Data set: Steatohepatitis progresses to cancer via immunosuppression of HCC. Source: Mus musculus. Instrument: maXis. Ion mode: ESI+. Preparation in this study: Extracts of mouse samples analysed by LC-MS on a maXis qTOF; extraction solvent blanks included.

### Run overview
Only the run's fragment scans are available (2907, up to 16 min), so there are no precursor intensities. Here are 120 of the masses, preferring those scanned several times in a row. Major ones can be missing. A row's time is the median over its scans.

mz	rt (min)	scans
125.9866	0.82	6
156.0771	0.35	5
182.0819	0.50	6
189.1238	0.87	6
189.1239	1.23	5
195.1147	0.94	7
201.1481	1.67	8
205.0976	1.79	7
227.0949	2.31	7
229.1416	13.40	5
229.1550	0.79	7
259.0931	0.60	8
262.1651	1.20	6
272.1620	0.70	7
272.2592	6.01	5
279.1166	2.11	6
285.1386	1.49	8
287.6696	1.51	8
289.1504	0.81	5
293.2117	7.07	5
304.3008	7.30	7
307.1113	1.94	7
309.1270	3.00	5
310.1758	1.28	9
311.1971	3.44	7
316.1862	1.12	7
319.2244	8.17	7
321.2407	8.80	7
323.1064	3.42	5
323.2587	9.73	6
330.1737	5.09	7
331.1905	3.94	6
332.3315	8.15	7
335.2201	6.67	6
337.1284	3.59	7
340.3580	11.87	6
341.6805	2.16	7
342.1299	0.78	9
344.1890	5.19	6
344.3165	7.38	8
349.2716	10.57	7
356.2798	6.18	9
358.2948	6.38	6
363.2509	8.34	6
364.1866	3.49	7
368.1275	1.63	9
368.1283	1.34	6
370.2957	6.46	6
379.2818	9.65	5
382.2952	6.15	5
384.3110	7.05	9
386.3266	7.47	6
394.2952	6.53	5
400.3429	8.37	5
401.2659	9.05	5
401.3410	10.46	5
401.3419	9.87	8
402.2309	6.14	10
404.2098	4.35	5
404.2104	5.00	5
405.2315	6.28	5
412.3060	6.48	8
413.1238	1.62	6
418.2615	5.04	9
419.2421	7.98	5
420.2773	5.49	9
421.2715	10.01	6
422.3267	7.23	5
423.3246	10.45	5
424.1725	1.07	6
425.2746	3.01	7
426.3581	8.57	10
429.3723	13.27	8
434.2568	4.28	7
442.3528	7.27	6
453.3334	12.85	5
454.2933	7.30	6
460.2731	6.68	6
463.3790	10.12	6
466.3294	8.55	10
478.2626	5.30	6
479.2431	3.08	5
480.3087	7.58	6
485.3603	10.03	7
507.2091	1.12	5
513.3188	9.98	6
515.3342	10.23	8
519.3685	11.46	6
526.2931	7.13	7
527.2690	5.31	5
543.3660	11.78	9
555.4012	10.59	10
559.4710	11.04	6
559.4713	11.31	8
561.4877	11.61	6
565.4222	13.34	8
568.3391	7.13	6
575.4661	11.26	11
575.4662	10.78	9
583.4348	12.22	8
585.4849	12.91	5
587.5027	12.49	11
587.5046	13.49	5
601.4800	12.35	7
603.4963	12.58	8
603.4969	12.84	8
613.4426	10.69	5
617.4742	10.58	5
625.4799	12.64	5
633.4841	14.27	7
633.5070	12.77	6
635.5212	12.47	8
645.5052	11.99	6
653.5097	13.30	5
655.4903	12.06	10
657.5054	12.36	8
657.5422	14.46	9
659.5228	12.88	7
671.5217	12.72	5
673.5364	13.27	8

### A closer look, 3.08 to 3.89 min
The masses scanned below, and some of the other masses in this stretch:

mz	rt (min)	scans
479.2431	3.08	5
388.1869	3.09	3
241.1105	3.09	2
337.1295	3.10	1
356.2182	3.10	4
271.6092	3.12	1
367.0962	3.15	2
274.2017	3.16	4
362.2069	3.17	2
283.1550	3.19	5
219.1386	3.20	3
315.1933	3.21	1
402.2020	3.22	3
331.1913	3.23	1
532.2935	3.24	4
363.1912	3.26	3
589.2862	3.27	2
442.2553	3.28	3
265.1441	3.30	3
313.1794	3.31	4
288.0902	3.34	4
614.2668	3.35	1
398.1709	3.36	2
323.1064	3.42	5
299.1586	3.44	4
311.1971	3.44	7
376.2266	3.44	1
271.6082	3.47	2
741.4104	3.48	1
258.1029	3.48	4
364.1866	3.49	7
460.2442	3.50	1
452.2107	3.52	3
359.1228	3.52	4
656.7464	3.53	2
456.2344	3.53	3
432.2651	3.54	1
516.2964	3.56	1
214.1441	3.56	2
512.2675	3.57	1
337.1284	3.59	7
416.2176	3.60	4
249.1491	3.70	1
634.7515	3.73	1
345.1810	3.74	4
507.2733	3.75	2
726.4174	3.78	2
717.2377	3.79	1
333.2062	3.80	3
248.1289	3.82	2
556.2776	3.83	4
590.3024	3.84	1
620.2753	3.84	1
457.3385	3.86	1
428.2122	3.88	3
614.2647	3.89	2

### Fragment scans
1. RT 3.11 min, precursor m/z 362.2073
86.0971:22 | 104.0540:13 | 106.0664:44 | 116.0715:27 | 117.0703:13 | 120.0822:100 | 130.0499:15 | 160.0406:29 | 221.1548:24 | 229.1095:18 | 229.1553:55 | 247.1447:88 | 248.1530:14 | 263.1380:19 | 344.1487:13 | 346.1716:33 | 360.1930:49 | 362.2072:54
Tentative composition C19H28N3O4+. Estimated probability 0.60.
Annotated peaks: 86.0971 C5H12N+; 106.0664 C7H8N+; 116.0715 C5H10NO2+; 117.0703 C9H9+; 120.0822 C8H10N+; 130.0499 C5H8NO3+; 160.0406 C9H6NO2+; 221.1548 C14H21O2+; 229.1553 C11H21N2O3+; 247.1447 C14H19N2O2+; 263.1380 C14H19N2O3+; 362.2072 precursor

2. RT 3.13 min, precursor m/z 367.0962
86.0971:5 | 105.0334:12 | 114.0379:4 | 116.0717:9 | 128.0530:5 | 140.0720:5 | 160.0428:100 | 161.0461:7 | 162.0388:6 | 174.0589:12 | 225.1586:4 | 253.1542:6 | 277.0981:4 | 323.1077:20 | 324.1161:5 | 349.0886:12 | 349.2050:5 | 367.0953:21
C16H19N2O6S+; most likely C16H18N2O6S as [M+H]+. No structure assigned. Estimated probability 0.95.
Annotated peaks: 86.0971 C5H12N+; 105.0334 C7H5O+; 114.0379 C5H8NS+; 116.0717 C5H10NO2+; 128.0530 C6H10NS+; 140.0720 C7H10NO2+; 160.0428 C6H10NO2S+; 162.0388 C5H8NO5+; 174.0589 C7H12NO2S+; 323.1077 C15H19N2O4S+; 349.0886 C16H17N2O5S+; 367.0953 precursor
Chance of each structure for C16H18N2O6S [M+H]+: CC1(C)SC(C(NC(=O)C(=O)c2ccccc2)C(=O)O)NC1C(=O)O (in silico) (0.15); CC1(C)SC(C(=O)C(NC(=O)c2ccccc2)C(=O)O)NC1C(=O)O (in silico) (0.06); none of these (0.79)

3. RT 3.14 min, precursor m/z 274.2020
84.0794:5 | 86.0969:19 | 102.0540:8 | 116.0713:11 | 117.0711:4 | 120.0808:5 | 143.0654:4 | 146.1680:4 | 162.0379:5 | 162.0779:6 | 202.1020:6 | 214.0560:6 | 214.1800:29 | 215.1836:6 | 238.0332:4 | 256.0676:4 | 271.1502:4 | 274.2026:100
Tentative composition C14H28NO4+.

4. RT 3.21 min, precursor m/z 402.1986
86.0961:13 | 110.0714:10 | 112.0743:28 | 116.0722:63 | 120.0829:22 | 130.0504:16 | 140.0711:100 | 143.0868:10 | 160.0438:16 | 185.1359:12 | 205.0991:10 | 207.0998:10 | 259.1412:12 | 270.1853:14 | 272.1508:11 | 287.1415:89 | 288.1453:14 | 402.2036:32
Tentative composition C21H28N3O5+. This scan alone may not settle the call. Estimated probability 0.74.
Annotated peaks: 86.0961 C5H12N+; 110.0714 C5H8N3+; 112.0743 C6H10NO+; 116.0722 C5H10NO2+; 130.0504 C5H8NO3+; 140.0711 C7H10NO2+; 143.0868 C11H11+; 270.1853 C18H24NO+; 272.1508 C13H22NO5+; 402.2036 precursor

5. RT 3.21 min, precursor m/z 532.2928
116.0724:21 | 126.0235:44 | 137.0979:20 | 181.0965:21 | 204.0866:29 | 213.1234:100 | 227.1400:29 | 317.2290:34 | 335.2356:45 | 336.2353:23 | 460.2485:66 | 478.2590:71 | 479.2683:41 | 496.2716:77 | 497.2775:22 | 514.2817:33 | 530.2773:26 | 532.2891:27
C26H46NO8S+; most likely C26H45NO8S as [M+H]+. No structure assigned. Estimated probability 0.86. Likely class: Steroids and steroid derivatives. This scan alone may not settle the call.
Annotated peaks: 126.0235 C2H8NO3S+; 204.0866 C8H14NO5+; 335.2356 C24H31O+; 478.2590 C26H40NO5S+; 479.2683 C23H43O8S+; 496.2716 C26H42NO6S+; 514.2817 C26H44NO7S+; 532.2891 precursor

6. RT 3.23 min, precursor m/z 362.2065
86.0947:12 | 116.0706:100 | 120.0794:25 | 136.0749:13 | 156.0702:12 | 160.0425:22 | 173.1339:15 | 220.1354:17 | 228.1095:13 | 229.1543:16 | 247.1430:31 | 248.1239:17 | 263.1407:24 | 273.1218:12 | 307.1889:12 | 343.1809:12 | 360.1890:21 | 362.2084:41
Tentative composition C19H28N3O4+. Estimated probability 0.60.
Annotated peaks: 86.0947 C5H12N+; 116.0706 C5H10NO2+; 120.0794 C8H10N+; 136.0749 C8H10NO+; 173.1339 C13H17+; 229.1543 C11H21N2O3+; 247.1430 C14H19N2O2+; 263.1407 C14H19N2O3+; 273.1218 C15H17N2O3+; 307.1889 C18H27O4+; 362.2084 precursor
Chance of each structure for C19H27N3O4 [M+H]+: Val-Phe-Pro, CC(C)C(N)C(=O)NC(Cc1ccccc1)C(=O)N1CCCC1C(=O)O (0.12); Phe-Val-Pro, CC(C)C(NC(=O)C(N)Cc1ccccc1)C(=O)N1CCCC1C(=O)O (0.08); CCCC(N)C(=O)NC(Cc1ccccc1)C(=O)N1CCCC1C(=O)O (in silico) (0.08); none of these (0.72)

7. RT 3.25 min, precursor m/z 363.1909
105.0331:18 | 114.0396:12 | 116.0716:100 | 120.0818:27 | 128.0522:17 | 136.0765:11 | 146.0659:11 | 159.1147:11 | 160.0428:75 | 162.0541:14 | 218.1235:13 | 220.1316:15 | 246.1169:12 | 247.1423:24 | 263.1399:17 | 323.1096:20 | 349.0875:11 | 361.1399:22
Tentative composition C19H27N2O5+. Estimated probability 0.58.
Annotated peaks: 105.0331 C7H5O+; 116.0716 C5H10NO2+; 120.0818 C8H10N+; 136.0765 C8H10NO+; 162.0541 C9H8NO2+; 220.1316 C13H18NO2+; 247.1423 C14H19N2O2+; 263.1399 C14H19N2O3+
Chance of each structure for C19H26N2O5 [M+H]+: CC(C)(C)OC(=O)NC(Cc1ccccc1)C(=O)N1CCCC1C(=O)O (0.38); none of these (0.62)

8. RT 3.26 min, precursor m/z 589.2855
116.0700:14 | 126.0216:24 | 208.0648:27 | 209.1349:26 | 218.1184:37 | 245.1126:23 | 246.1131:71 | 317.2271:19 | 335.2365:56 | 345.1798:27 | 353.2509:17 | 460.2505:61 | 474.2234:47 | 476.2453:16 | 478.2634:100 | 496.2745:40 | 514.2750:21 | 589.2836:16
C29H41N4O9+; most likely C29H40N4O9 as [M+H]+. No structure assigned. This scan alone may not settle the call. Estimated probability 0.86.
Annotated peaks: 116.0700 C5H10NO2+; 218.1184 C13H16NO2+; 245.1126 C10H17N2O5+; 246.1131 C14H16NO3+; 317.2271 C24H29+; 335.2365 C24H31O+; 474.2234 C24H32N3O7+; 589.2836 precursor

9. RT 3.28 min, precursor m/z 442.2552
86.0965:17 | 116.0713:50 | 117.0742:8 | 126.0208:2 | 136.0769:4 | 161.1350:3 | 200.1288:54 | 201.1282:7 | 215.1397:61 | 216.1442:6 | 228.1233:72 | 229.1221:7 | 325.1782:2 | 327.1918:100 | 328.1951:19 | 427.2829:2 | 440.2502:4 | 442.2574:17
[M+H]+ of C21H35N3O7; a weak lead is COC(=O)CCC(=O)NC(CC(C)C)C(=O)NC(C(=O)N1CCCC1C(=O)O)C(C)C or something close to it. Estimated probability 0.52. Likely class: Carboxylic acids and derivatives.
Annotated peaks: 86.0965 C5H12N+; 116.0713 C5H10NO2+; 200.1288 C10H18NO3+; 201.1282 C14H17O+; 215.1397 C10H19N2O3+; 228.1233 C11H18NO4+; 229.1221 C15H17O2+; 327.1918 C16H27N2O5+; 442.2574 precursor
Chance of each structure for C21H35N3O7 [M+H]+: COC(=O)CCC(=O)NC(CC(C)C)C(=O)NC(C(=O)N1CCCC1C(=O)O)C(C)C (0.11); CC(C)CC(NC(=O)CCCC(=O)O)C(=O)NC(C(=O)N1CCCC1C(=O)O)C(C)C (in silico) (0.03); none of these (0.86)

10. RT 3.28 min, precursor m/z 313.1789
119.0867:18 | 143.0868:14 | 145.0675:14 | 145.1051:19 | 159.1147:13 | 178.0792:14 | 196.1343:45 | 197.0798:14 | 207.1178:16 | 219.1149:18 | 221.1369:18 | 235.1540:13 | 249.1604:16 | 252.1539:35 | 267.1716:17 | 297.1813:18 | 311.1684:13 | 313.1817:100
Tentative composition C20H25O3+. This scan alone may not settle the call. Much of the strong signal is not assigned to this ion.

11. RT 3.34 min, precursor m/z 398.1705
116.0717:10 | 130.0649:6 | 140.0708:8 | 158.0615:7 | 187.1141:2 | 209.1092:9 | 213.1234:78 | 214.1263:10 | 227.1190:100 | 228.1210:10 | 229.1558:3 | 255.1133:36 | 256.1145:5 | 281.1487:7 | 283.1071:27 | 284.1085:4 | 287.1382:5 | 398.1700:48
C21H24N3O5+; most likely C21H23N3O5 as [M+H]+. No structure assigned. Estimated probability 0.82.
Annotated peaks: 116.0717 C5H10NO2+; 130.0649 C9H8N+; 140.0708 C7H10NO2+; 158.0615 C10H8NO+; 209.1092 C14H13N2+; 213.1234 C10H17N2O3+; 227.1190 C14H15N2O+; 255.1133 C15H15N2O2+; 283.1071 C16H15N2O3+; 287.1382 C16H19N2O3+; 398.1700 precursor
Chance of each structure for C21H23N3O5 [M+H]+: O=C(Cc1c[nH]c2ccccc12)C(=O)N1CCCC1C(=O)N1CCCC1C(=O)O (in silico) (0.21); none of these (0.79)

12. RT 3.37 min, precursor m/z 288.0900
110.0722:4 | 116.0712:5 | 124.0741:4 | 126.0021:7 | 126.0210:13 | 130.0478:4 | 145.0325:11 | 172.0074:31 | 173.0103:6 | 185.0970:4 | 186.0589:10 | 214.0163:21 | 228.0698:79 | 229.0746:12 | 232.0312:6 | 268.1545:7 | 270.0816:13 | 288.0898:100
Tentative composition C12H18NO5S+. Estimated probability 0.84.
Annotated peaks: 116.0712 C5H10NO2+; 124.0741 C7H10NO+; 126.0021 C5H4NOS+; 126.0210 C2H8NO3S+; 145.0325 C6H9O2S+; 172.0074 C6H6NO3S+; 186.0589 C8H12NO2S+; 214.0163 C8H8NO4S+; 228.0698 C10H14NO3S+; 270.0816 C12H16NO4S+; 288.0898 precursor

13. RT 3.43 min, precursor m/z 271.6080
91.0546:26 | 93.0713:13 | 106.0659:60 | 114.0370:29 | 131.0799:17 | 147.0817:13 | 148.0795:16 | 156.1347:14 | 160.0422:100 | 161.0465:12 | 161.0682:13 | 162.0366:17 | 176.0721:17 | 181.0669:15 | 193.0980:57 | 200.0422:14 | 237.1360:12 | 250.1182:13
Unassigned.

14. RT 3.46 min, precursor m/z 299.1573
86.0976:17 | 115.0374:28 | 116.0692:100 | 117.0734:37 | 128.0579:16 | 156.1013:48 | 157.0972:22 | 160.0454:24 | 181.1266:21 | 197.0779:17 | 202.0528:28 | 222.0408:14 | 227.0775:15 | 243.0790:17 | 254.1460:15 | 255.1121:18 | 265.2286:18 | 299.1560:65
Small ions: 116.0692 C5H10NO2+, 86.0976 C5H12N+. Possible markers: 86.0976 (leucine or isoleucine immonium).

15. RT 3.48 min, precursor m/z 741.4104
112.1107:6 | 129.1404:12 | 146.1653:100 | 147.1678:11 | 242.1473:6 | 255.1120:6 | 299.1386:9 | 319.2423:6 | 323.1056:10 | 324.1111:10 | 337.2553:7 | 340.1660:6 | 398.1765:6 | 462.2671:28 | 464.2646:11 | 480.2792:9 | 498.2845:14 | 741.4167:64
Small ions: 146.1653 C7H20N3+, 112.1107 C7H14N+.

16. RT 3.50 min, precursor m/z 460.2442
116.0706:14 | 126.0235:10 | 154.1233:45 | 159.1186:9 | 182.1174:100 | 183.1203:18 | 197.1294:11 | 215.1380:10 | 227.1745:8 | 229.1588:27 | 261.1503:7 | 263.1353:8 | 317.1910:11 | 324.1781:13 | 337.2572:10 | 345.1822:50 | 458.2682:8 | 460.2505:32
Small ions: 116.0706 C5H10NO2+.

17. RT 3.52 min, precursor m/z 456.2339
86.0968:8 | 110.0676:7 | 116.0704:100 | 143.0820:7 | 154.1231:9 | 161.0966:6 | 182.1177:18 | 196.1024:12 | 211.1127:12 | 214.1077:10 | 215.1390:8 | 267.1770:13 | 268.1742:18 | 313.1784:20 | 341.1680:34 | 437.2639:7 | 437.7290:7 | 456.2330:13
Small ions: 116.0704 C5H10NO2+, 86.0968 C5H12N+. Tentative formulas, best first: C21H34N3O8+ 0.16.

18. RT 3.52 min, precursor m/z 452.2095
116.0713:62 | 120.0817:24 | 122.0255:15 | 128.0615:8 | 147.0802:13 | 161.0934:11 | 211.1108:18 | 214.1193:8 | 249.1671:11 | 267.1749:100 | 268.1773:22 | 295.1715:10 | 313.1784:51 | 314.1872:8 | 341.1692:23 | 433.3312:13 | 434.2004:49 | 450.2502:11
C23H34NO6S+; most likely C23H33NO6S as [M+H]+. No structure assigned. Estimated probability 0.87.
Annotated peaks: 116.0713 C5H10NO2+; 120.0817 C8H10N+; 122.0255 C3H8NO2S+; 147.0802 C10H11O+; 211.1108 C15H15O+; 313.1784 C20H25O3+; 434.2004 C23H32NO5S+

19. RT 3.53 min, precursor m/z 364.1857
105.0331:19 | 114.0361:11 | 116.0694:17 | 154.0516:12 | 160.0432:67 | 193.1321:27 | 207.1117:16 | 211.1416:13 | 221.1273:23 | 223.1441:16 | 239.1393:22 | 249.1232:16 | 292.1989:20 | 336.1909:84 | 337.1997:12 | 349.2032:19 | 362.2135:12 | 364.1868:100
Tentative composition C18H26N3O5+. This scan alone may not settle the call. Estimated probability 0.89.
Annotated peaks: 105.0331 C7H5O+; 116.0694 C5H10NO2+; 193.1321 C11H17N2O+; 207.1117 C11H15N2O2+; 221.1273 C12H17N2O2+; 223.1441 C12H19N2O2+; 239.1393 C12H19N2O3+; 249.1232 C13H17N2O3+; 292.1989 C16H26N3O2+; 336.1909 C17H26N3O4+; 364.1868 precursor

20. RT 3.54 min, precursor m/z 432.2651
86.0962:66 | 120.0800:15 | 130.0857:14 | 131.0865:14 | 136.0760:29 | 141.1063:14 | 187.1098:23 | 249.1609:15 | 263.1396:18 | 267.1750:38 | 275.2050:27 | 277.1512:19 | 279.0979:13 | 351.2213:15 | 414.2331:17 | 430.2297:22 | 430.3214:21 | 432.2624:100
Small ions: 86.0962 C5H12N+. Possible markers: 86.0962 (leucine or isoleucine immonium).

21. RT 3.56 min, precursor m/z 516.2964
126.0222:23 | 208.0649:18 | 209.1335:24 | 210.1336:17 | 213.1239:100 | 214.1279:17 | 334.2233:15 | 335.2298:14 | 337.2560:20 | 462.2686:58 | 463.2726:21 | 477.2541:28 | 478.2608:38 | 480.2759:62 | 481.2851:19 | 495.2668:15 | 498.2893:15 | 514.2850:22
Tentative composition C26H46NO7S+. Estimated probability 0.65. Likely class: Steroids and steroid derivatives.
Annotated peaks: 126.0222 C2H8NO3S+; 208.0649 C7H14NO4S+; 210.1336 C8H20NO5+; 334.2233 C16H32NO6+; 462.2686 C26H40NO4S+; 480.2759 C26H42NO5S+; 498.2893 C26H44NO6S+
Chance of each structure for C26H45NO7S [M+H]+: CC(CCC(=O)NCCS(=O)(=O)O)C1CCC2C3(O)CCC4CC(O)CCC4(C)C3CC(O)C12C (0.07); CC(CCC(=O)NCCS(=O)(=O)O)C1CCC2C3CC(O)C4CC(O)CCC4(C)C3CC(O)C12C (0.05); taurohyocholic acid, CC(CCC(=O)NCCS(=O)(=O)O)C1CCC2C3C(O)C(O)C4CC(O)CCC4(C)C3CCC12C (0.03); none of these (0.85)

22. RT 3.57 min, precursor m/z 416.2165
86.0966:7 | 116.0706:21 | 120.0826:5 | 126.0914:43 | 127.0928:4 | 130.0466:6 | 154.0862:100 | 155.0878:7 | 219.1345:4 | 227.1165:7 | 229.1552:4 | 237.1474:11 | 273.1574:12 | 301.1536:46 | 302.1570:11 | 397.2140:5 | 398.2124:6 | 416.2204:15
C22H30N3O5+; most likely C22H29N3O5 as [M+H]+. No structure assigned. This scan alone may not settle the call. Estimated probability 0.89.
Annotated peaks: 86.0966 C5H12N+; 116.0706 C5H10NO2+; 126.0914 C7H12NO+; 154.0862 C8H12NO2+; 219.1345 C9H19N2O4+; 227.1165 C14H15N2O+; 229.1552 C11H21N2O3+; 237.1474 C14H21O3+; 301.1536 C17H21N2O3+; 416.2204 precursor
Chance of each structure for C22H29N3O5 [M+H]+: CCC(=O)N1CCCC1C(=O)NC(Cc1ccccc1)C(=O)N1CCCC1C(=O)O (in silico) (0.10); none of these (0.90)

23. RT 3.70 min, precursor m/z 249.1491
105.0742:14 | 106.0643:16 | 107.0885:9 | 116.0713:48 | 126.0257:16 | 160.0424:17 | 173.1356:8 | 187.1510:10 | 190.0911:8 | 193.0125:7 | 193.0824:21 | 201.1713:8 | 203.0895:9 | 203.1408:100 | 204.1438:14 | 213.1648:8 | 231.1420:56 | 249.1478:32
Composition C15H21O3+; not identified further.

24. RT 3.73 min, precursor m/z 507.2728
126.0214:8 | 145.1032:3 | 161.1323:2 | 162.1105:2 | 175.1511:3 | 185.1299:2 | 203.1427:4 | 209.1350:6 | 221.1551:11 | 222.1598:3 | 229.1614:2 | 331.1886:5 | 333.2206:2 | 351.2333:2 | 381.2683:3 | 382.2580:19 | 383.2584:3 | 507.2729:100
Tentative composition C23H43N2O8S+. Estimated probability 0.54.
Annotated peaks: 126.0214 C2H8NO3S+; 145.1032 C8H17S+; 161.1323 C12H17+; 175.1511 C10H23S+; 185.1299 C9H17N2O2+; 203.1427 C14H19O+; 209.1350 C13H21S+; 229.1614 C13H25OS+; 333.2206 C16H33N2O3S+; 381.2683 C19H41O5S+; 507.2729 precursor
Chance of each structure for C23H42N2O8S [M+H]+: C[N+](C)(C)CC(CC(=O)[O-])OC(=O)CCCCCCCC=CCCCC(=O)NCCS(=O)(=O)O (in silico) (0.19); none of these (0.81)

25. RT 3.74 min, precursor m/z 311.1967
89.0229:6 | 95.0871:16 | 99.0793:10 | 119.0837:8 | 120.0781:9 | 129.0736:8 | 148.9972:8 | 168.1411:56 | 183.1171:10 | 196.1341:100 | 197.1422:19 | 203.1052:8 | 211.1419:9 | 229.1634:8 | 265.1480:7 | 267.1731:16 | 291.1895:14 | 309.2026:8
C16H27N2O4+; most likely C16H26N2O4 as [M+H]+. No structure assigned. This scan alone may not settle the call. Estimated probability 0.73.
Annotated peaks: 89.0229 C3H5O3+; 95.0871 C7H11+; 99.0793 C6H11O+; 119.0837 C9H11+; 183.1171 C14H15+; 196.1341 C11H18NO2+; 203.1052 C13H15O2+; 211.1419 C11H19N2O2+

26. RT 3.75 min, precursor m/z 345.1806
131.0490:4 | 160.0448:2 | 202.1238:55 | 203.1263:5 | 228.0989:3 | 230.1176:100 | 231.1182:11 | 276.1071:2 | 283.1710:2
C19H25N2O4+; most likely C19H24N2O4 as [M+H]+. No structure assigned. Estimated probability 0.73.
Annotated peaks: 202.1238 C13H16NO+; 230.1176 C14H16NO2+
Chance of each structure for C19H24N2O4 [M+H]+: CC(C)C(NC(=O)C=Cc1ccccc1)C(=O)N1CCCC1C(=O)O (0.16); O=C(O)C1CCCN1C(=O)C1CCCN1C(=O)CCc1ccccc1 (in silico) (0.07); none of these (0.77)

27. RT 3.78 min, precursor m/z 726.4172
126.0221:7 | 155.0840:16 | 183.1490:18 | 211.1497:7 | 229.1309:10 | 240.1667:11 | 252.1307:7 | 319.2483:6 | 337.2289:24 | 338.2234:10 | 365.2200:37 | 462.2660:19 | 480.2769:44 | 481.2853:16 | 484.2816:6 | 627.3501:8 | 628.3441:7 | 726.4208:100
Unassigned.

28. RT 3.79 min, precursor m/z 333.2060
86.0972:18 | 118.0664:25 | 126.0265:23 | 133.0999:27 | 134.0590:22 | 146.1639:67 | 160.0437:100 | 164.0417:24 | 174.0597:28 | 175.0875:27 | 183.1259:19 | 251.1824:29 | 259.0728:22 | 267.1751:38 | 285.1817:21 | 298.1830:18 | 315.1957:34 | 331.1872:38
Losses from the precursor: H2O to 315.1957. Small ions: 146.1639 C7H20N3+, 86.0972 C5H12N+. Possible markers: 86.0972 (leucine or isoleucine immonium).

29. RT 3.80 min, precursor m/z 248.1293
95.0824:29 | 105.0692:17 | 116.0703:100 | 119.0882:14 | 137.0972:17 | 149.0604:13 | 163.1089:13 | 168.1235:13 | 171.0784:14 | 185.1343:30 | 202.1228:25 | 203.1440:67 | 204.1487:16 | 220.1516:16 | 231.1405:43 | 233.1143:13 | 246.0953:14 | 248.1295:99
Composition C14H18NO3+; not identified further. This scan alone may not settle the call.

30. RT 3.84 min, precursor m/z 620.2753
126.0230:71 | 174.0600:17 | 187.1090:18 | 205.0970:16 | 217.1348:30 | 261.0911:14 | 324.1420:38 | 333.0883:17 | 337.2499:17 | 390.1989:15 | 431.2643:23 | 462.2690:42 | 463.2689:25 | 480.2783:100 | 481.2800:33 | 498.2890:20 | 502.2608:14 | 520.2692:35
C29H42N5O8S+; most likely C29H41N5O8S as [M+H]+. No structure assigned. This scan alone may not settle the call. Estimated probability 0.79.
Annotated peaks: 126.0230 C2H8NO3S+; 174.0600 C7H12NO2S+; 187.1090 C8H15N2O3+; 205.0970 C11H13N2O2+
Chance of each structure for C29H41N5O8S [M+H]+: CSCCC(NC(=O)C(N)CCC(=O)O)C(=O)N1CCCC1C(=O)NC(Cc1ccccc1)C(=O)N1CCCC1C(=O)O (in silico) (0.16); none of these (0.84)

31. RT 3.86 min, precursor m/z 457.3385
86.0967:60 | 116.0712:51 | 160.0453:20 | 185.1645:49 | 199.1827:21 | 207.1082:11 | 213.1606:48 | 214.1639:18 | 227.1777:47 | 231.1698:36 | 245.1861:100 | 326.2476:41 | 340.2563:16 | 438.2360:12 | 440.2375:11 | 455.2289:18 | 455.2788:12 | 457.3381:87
C23H45N4O5+; most likely C23H44N4O5 as [M+H]+. No structure assigned. This scan alone may not settle the call. Estimated probability 0.82.
Annotated peaks: 86.0967 C5H12N+; 116.0712 C5H10NO2+; 185.1645 C10H21N2O+; 207.1082 C6H15N4O4+; 213.1606 C11H21N2O2+; 227.1777 C17H23+; 231.1698 C11H23N2O3+; 245.1861 C12H25N2O3+; 326.2476 C22H32NO+; 340.2563 C18H34N3O3+; 457.3381 precursor

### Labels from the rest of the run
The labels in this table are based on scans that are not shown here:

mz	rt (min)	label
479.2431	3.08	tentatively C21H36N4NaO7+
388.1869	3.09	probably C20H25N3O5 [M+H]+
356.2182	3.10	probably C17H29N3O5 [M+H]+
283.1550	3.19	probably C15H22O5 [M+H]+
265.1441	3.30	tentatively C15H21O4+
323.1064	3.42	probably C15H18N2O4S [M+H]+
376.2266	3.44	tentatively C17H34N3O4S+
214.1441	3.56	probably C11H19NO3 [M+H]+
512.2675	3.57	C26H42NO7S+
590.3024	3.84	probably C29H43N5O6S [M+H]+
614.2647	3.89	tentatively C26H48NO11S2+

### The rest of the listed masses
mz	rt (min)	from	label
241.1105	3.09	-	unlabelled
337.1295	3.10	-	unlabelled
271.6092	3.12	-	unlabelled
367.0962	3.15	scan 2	probably C16H18N2O6S [M+H]+
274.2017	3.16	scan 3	tentatively C14H28NO4+
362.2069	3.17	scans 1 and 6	tentatively C19H28N3O4+
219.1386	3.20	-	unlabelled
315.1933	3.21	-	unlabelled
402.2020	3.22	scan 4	tentatively C21H28N3O5+
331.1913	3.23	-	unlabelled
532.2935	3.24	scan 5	probably C26H45NO8S [M+H]+
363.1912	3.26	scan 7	tentatively C19H27N2O5+
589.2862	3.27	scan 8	probably C29H40N4O9 [M+H]+
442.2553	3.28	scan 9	tentatively COC(=O)CCC(=O)NC(CC(C)C)C(=O)NC(C(=O)N1CCCC1C(=O)O)C(C)C or an isomer, C21H35N3O7 [M+H]+
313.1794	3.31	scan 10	tentatively C20H25O3+ (the spectrum may be mixed)
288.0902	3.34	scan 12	tentatively C12H18NO5S+
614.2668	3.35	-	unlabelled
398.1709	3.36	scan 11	probably C21H23N3O5 [M+H]+
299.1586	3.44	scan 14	unlabelled
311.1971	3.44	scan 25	probably C16H26N2O4 [M+H]+
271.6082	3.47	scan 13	unlabelled
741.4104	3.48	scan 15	unlabelled
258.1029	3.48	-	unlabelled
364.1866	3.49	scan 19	tentatively C18H26N3O5+
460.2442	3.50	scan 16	unlabelled
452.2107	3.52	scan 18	probably C23H33NO6S [M+H]+
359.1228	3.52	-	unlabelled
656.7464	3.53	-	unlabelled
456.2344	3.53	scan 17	unlabelled
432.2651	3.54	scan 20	unlabelled
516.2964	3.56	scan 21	tentatively C26H46NO7S+
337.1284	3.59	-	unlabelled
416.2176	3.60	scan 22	probably C22H29N3O5 [M+H]+
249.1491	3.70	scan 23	probably C15H21O3+
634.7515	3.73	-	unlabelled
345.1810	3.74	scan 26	probably C19H24N2O4 [M+H]+
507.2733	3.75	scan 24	tentatively C23H43N2O8S+
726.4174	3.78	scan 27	unlabelled
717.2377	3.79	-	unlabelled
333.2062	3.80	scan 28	unlabelled
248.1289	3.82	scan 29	probably C14H18NO3+
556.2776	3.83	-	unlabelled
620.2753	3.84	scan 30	probably C29H41N5O8S [M+H]+
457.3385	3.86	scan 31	probably C23H44N4O5 [M+H]+
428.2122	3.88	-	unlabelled